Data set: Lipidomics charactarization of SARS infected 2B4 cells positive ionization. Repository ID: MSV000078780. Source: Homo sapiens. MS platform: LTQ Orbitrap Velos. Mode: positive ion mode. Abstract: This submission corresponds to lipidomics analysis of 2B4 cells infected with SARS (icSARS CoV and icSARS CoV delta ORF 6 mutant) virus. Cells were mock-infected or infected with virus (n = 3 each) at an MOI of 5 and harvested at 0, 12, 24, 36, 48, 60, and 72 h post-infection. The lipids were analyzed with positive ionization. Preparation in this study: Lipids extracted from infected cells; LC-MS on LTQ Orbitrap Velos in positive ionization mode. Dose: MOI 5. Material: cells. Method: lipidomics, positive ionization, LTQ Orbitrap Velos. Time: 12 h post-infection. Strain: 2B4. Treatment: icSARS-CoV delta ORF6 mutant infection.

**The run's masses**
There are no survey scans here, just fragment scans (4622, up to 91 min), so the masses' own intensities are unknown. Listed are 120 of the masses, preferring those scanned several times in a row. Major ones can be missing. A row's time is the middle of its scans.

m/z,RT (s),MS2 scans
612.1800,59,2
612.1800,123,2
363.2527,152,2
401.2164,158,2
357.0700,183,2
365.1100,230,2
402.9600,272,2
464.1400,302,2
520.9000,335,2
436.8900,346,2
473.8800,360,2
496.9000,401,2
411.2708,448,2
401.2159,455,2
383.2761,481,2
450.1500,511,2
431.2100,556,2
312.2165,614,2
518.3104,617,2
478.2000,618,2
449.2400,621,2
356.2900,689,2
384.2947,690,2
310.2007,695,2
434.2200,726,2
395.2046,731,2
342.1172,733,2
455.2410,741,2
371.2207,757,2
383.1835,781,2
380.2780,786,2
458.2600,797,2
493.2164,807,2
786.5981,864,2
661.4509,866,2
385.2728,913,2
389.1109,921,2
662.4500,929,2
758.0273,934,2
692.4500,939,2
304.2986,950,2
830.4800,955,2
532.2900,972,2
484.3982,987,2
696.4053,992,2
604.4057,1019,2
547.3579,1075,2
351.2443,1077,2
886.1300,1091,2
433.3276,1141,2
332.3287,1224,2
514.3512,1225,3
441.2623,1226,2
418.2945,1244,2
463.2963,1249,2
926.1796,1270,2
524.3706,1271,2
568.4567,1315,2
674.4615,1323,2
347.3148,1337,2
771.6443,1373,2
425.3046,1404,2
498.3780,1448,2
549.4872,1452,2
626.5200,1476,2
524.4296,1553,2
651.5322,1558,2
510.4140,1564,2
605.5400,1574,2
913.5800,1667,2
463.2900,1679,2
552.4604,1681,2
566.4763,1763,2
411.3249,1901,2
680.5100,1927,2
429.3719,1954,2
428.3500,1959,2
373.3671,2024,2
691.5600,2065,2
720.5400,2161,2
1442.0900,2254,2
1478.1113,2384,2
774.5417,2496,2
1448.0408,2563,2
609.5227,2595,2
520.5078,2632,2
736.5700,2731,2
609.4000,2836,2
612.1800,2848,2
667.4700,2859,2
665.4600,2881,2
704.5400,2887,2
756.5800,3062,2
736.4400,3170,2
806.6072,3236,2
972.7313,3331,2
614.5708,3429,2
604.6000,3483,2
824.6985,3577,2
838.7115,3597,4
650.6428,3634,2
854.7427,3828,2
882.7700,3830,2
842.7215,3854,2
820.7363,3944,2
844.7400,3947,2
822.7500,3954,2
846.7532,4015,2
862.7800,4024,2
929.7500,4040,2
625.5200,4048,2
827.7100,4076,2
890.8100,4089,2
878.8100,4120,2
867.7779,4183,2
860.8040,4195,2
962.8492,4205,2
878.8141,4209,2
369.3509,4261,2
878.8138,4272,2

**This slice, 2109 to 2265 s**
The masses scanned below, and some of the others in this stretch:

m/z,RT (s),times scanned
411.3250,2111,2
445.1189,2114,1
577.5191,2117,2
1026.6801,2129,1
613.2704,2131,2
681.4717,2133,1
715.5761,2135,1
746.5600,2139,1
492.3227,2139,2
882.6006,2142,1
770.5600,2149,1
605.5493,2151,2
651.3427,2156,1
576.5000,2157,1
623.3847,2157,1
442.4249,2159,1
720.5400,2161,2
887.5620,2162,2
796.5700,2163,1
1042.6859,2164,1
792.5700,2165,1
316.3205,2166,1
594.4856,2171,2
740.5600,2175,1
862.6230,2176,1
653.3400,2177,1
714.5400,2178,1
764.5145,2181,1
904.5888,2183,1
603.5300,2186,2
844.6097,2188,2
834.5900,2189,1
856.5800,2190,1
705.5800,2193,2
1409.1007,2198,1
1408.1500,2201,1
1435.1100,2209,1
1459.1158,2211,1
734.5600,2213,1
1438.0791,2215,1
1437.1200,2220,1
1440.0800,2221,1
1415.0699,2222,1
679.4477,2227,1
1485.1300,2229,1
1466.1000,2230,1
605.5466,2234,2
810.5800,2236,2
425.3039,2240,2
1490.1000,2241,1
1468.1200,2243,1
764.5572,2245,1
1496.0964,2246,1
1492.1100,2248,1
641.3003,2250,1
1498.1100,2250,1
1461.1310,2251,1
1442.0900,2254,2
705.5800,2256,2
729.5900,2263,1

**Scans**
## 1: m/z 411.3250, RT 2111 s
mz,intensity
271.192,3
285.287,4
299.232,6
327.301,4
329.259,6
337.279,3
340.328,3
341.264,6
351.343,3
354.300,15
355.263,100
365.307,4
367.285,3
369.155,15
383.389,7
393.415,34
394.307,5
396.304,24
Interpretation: Ion formula probably C28H43O2+. (p = 0.55).
Annotated peaks: m/z 355.263 C24H35O2+ (C4H8 lost)

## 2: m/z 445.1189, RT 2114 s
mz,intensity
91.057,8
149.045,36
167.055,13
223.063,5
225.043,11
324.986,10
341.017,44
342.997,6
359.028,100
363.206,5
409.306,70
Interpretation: Reads as siloxane background ion. (p = 0.95)

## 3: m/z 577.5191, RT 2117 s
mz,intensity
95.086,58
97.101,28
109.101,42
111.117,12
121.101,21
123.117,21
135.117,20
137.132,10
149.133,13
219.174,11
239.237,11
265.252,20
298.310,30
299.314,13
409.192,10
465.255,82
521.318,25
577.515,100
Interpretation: Ion formula probably C37H69O4+. (p = 0.80).
Annotated peaks: m/z 95.086 C7H11+; m/z 97.101 C7H13+; m/z 109.101 C8H13+; m/z 111.117 C8H15+; m/z 121.101 C9H13+; m/z 123.117 C9H15+; m/z 135.117 C10H15+; m/z 137.132 C10H17+; m/z 149.133 C11H17+; m/z 219.174 C15H23O+; m/z 239.237 C16H31O+; m/z 265.252 C18H33O+; m/z 577.515 C37H69O4+ (precursor)

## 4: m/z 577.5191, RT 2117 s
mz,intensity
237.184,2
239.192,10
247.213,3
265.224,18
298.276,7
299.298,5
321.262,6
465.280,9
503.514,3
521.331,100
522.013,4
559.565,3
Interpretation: Ion formula probably C37H69O4+. A better scan would help confirm this. Some main peaks are unassigned, so the spectrum may be mixed.

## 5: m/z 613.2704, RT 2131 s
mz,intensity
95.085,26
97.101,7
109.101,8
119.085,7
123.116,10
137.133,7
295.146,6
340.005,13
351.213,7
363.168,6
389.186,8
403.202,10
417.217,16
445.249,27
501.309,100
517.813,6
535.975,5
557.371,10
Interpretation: Fragments with one fitting formula: 123.116 C9H15+, 119.085 C9H11+, 109.101 C8H13+, 97.101 C7H13+, 95.085 C7H11+. Formula: undetermined. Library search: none.

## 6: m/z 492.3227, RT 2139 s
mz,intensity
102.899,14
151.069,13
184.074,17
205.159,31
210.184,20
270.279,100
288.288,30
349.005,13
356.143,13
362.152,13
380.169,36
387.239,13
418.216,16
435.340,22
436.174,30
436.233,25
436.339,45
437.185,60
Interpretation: Ion formula probably C28H47NO4P+. Another ion of the same compound would help confirm this.

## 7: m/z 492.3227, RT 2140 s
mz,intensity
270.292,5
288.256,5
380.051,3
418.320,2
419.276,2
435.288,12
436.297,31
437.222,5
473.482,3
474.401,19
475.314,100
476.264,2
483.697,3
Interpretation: Ion formula probably C28H47NO4P+. Another ion of the same compound would help confirm this. Some main peaks are unassigned, so the spectrum may be mixed.

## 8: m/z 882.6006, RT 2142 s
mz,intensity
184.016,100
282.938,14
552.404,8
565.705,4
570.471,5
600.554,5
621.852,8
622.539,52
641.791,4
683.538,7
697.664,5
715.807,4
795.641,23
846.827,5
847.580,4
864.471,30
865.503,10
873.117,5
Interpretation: Ion formula probably C52H85NO8P+. (p = 0.58).
Annotated peaks: m/z 184.016 C7H7NO3P+; m/z 600.554 C36H74NO5+; m/z 622.539 C38H72NO5+; m/z 697.664 C51H85+

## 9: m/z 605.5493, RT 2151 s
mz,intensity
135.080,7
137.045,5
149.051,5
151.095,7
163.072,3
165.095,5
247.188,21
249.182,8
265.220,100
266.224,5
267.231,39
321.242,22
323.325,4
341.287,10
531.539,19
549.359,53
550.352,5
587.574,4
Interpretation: Ion formula probably C39H73O4+. A better scan would help confirm this.

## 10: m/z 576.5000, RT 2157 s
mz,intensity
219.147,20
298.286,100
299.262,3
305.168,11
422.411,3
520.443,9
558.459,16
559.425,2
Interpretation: Tentative formulas, best first: C36H66NO4+, score 0.13. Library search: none.

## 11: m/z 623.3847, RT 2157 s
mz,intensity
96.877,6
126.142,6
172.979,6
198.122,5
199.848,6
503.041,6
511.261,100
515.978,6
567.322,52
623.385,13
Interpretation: Losses from the precursor: C4H8 to 567.322. Tentative formulas, best first: C38H56O5P+, score 0.10. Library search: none.

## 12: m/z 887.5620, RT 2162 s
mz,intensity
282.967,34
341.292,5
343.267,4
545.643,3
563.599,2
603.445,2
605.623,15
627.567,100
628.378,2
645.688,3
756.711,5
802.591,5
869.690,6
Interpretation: C45H85NaO13P+; most likely C45H85O13P as [M+Na]+. No structure assigned. (p = 0.93). Likely class: Glycerophospholipids. A better scan would help confirm this.
Annotated peaks: m/z 605.623 C41H81O2+; m/z 627.567 C40H76NaO3+

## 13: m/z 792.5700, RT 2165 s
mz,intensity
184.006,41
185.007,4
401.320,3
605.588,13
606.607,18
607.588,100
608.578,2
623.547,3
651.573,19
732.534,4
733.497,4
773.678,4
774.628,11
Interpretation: Likely the lipid PS 36:0 (C42H82NO10P, [M+H]+). A better scan would help confirm this. (p = 0.74).
Annotated peaks: m/z 605.588 C40H77O3+

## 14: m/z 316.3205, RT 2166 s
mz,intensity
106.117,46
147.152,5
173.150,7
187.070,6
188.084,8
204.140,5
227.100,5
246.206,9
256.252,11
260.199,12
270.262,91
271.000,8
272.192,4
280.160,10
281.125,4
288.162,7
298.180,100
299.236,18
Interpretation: Ion formula probably C19H42NO2+.

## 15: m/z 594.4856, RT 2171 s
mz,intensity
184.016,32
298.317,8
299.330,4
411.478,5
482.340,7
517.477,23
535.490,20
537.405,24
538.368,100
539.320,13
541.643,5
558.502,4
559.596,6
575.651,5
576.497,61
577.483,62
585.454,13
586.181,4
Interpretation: Ion formula C32H69NO6P+; adduct and structure open. A better scan would help confirm this.

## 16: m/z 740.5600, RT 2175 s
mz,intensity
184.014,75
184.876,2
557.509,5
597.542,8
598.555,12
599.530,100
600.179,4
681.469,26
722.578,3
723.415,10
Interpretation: A weak lead: PC O-34:4, C42H78NO7P, [M+H]+. A better scan would help confirm this. (p = 0.66).
Annotated peaks: m/z 557.509 C41H65+; m/z 598.555 C40H72NO2+

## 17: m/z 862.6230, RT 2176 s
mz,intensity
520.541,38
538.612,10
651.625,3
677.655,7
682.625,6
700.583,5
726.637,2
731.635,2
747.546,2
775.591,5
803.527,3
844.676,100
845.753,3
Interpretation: Ion formula probably C46H88NO13+. A better scan would help confirm this. Some main peaks are unassigned, so the spectrum may be mixed.

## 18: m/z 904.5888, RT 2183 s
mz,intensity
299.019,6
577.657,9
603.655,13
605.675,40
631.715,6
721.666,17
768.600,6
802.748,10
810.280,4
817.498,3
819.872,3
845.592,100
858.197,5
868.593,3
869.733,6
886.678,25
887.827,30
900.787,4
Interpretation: Likely the lipid PI 38:4 (C47H83O13P, [M+NH4]+).

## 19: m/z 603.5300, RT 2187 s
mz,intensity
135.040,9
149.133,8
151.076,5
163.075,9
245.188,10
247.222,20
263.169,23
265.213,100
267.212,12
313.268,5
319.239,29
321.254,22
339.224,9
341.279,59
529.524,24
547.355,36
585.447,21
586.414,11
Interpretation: Ion formula C39H71O4+; adduct and structure open. A better scan would help confirm this. Some main peaks are unassigned, so the spectrum may be mixed.

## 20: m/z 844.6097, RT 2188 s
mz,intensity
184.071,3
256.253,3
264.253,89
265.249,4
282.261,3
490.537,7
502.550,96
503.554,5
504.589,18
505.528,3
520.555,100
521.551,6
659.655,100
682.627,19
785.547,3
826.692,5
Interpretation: Ion formula C46H86NO12+; adduct and structure open. A better scan would help confirm this.

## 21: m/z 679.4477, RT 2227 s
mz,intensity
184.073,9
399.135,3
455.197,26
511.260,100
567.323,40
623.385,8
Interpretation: C42H64O5P+; most likely C42H63O5P as [M+H]+. No structure assigned. (p = 0.81). Likely class: Organic phosphoric acids and derivatives.
Annotated peaks: m/z 455.197 C26H32O5P+; m/z 511.260 C30H40O5P+; m/z 567.323 C34H48O5P+; m/z 623.385 C38H56O5P+ (C4H8 lost)

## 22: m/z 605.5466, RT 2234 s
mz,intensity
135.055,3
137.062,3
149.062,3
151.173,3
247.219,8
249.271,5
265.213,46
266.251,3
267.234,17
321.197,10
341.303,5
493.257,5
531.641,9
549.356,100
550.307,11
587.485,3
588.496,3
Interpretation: Ion formula C39H73O4+; adduct and structure open. A better scan would help confirm this. Some main peaks are unassigned, so the spectrum may be mixed.

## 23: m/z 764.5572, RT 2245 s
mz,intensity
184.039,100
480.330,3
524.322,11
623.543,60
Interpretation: Likely the lipid PC O-36:6 (C44H78NO7P, [M+H]+). A better scan would help confirm this. (p = 0.75).
Annotated peaks: m/z 184.039 C11H6NO2+

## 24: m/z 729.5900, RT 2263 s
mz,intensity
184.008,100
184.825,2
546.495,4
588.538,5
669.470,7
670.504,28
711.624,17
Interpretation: Ion formula probably C41H82N2O6P+.

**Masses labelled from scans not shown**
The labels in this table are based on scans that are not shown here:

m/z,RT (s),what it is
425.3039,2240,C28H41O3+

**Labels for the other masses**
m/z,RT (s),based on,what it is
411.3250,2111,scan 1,tentatively C28H43O2+
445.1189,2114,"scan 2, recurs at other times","probably a siloxane background ion (perhaps background, or a peak's tail)"
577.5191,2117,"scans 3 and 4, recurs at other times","tentatively C37H69O4+ (perhaps background, or a peak's tail)"
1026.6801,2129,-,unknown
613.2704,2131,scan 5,unknown
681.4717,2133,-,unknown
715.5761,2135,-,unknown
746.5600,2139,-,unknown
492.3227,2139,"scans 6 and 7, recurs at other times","tentatively C28H47NO4P+ (perhaps background, or a peak's tail)"
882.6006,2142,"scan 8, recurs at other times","tentatively C52H85NO8P+ (perhaps background, or a peak's tail)"
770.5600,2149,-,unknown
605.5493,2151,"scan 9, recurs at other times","tentatively C39H73O4+ (perhaps background, or a peak's tail)"
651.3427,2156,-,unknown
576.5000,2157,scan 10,unknown
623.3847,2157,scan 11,unknown
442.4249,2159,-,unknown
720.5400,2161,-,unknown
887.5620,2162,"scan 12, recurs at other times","probably C45H85O13P [M+Na]+ (perhaps background, or a peak's tail)"
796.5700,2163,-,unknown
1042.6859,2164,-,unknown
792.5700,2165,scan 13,"likely PS 36:0, C42H82NO10P [M+H]+"
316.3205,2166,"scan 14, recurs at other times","tentatively C19H42NO2+ (perhaps background, or a peak's tail)"
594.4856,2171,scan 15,probably C32H69NO6P+
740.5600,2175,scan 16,"tentatively PC O-34:4, C42H78NO7P [M+H]+"
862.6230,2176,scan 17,tentatively C46H88NO13+ (the spectrum may be mixed)
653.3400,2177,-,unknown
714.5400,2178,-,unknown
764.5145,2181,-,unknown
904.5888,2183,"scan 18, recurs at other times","likely PI 38:4, C47H83O13P [M+NH4]+ (perhaps background, or a peak's tail)"
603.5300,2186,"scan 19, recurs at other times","probably C39H71O4+ (the spectrum may be mixed) (perhaps background, or a peak's tail)"
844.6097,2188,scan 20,probably C46H86NO12+
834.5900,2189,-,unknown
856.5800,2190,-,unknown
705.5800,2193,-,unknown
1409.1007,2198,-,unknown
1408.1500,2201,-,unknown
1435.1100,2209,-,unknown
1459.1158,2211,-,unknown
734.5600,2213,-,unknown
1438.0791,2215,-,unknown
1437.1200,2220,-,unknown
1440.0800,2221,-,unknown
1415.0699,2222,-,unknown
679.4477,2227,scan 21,probably C42H63O5P [M+H]+
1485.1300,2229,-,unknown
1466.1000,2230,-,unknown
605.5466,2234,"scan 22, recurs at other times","probably C39H73O4+ (the spectrum may be mixed) (perhaps background, or a peak's tail)"
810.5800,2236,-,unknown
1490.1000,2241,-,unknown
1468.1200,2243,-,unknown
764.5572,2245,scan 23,"likely PC O-36:6, C44H78NO7P [M+H]+"
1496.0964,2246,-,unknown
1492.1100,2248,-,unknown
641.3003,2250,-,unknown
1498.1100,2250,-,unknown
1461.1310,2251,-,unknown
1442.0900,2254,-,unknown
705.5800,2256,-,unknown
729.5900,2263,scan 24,tentatively C41H82N2O6P+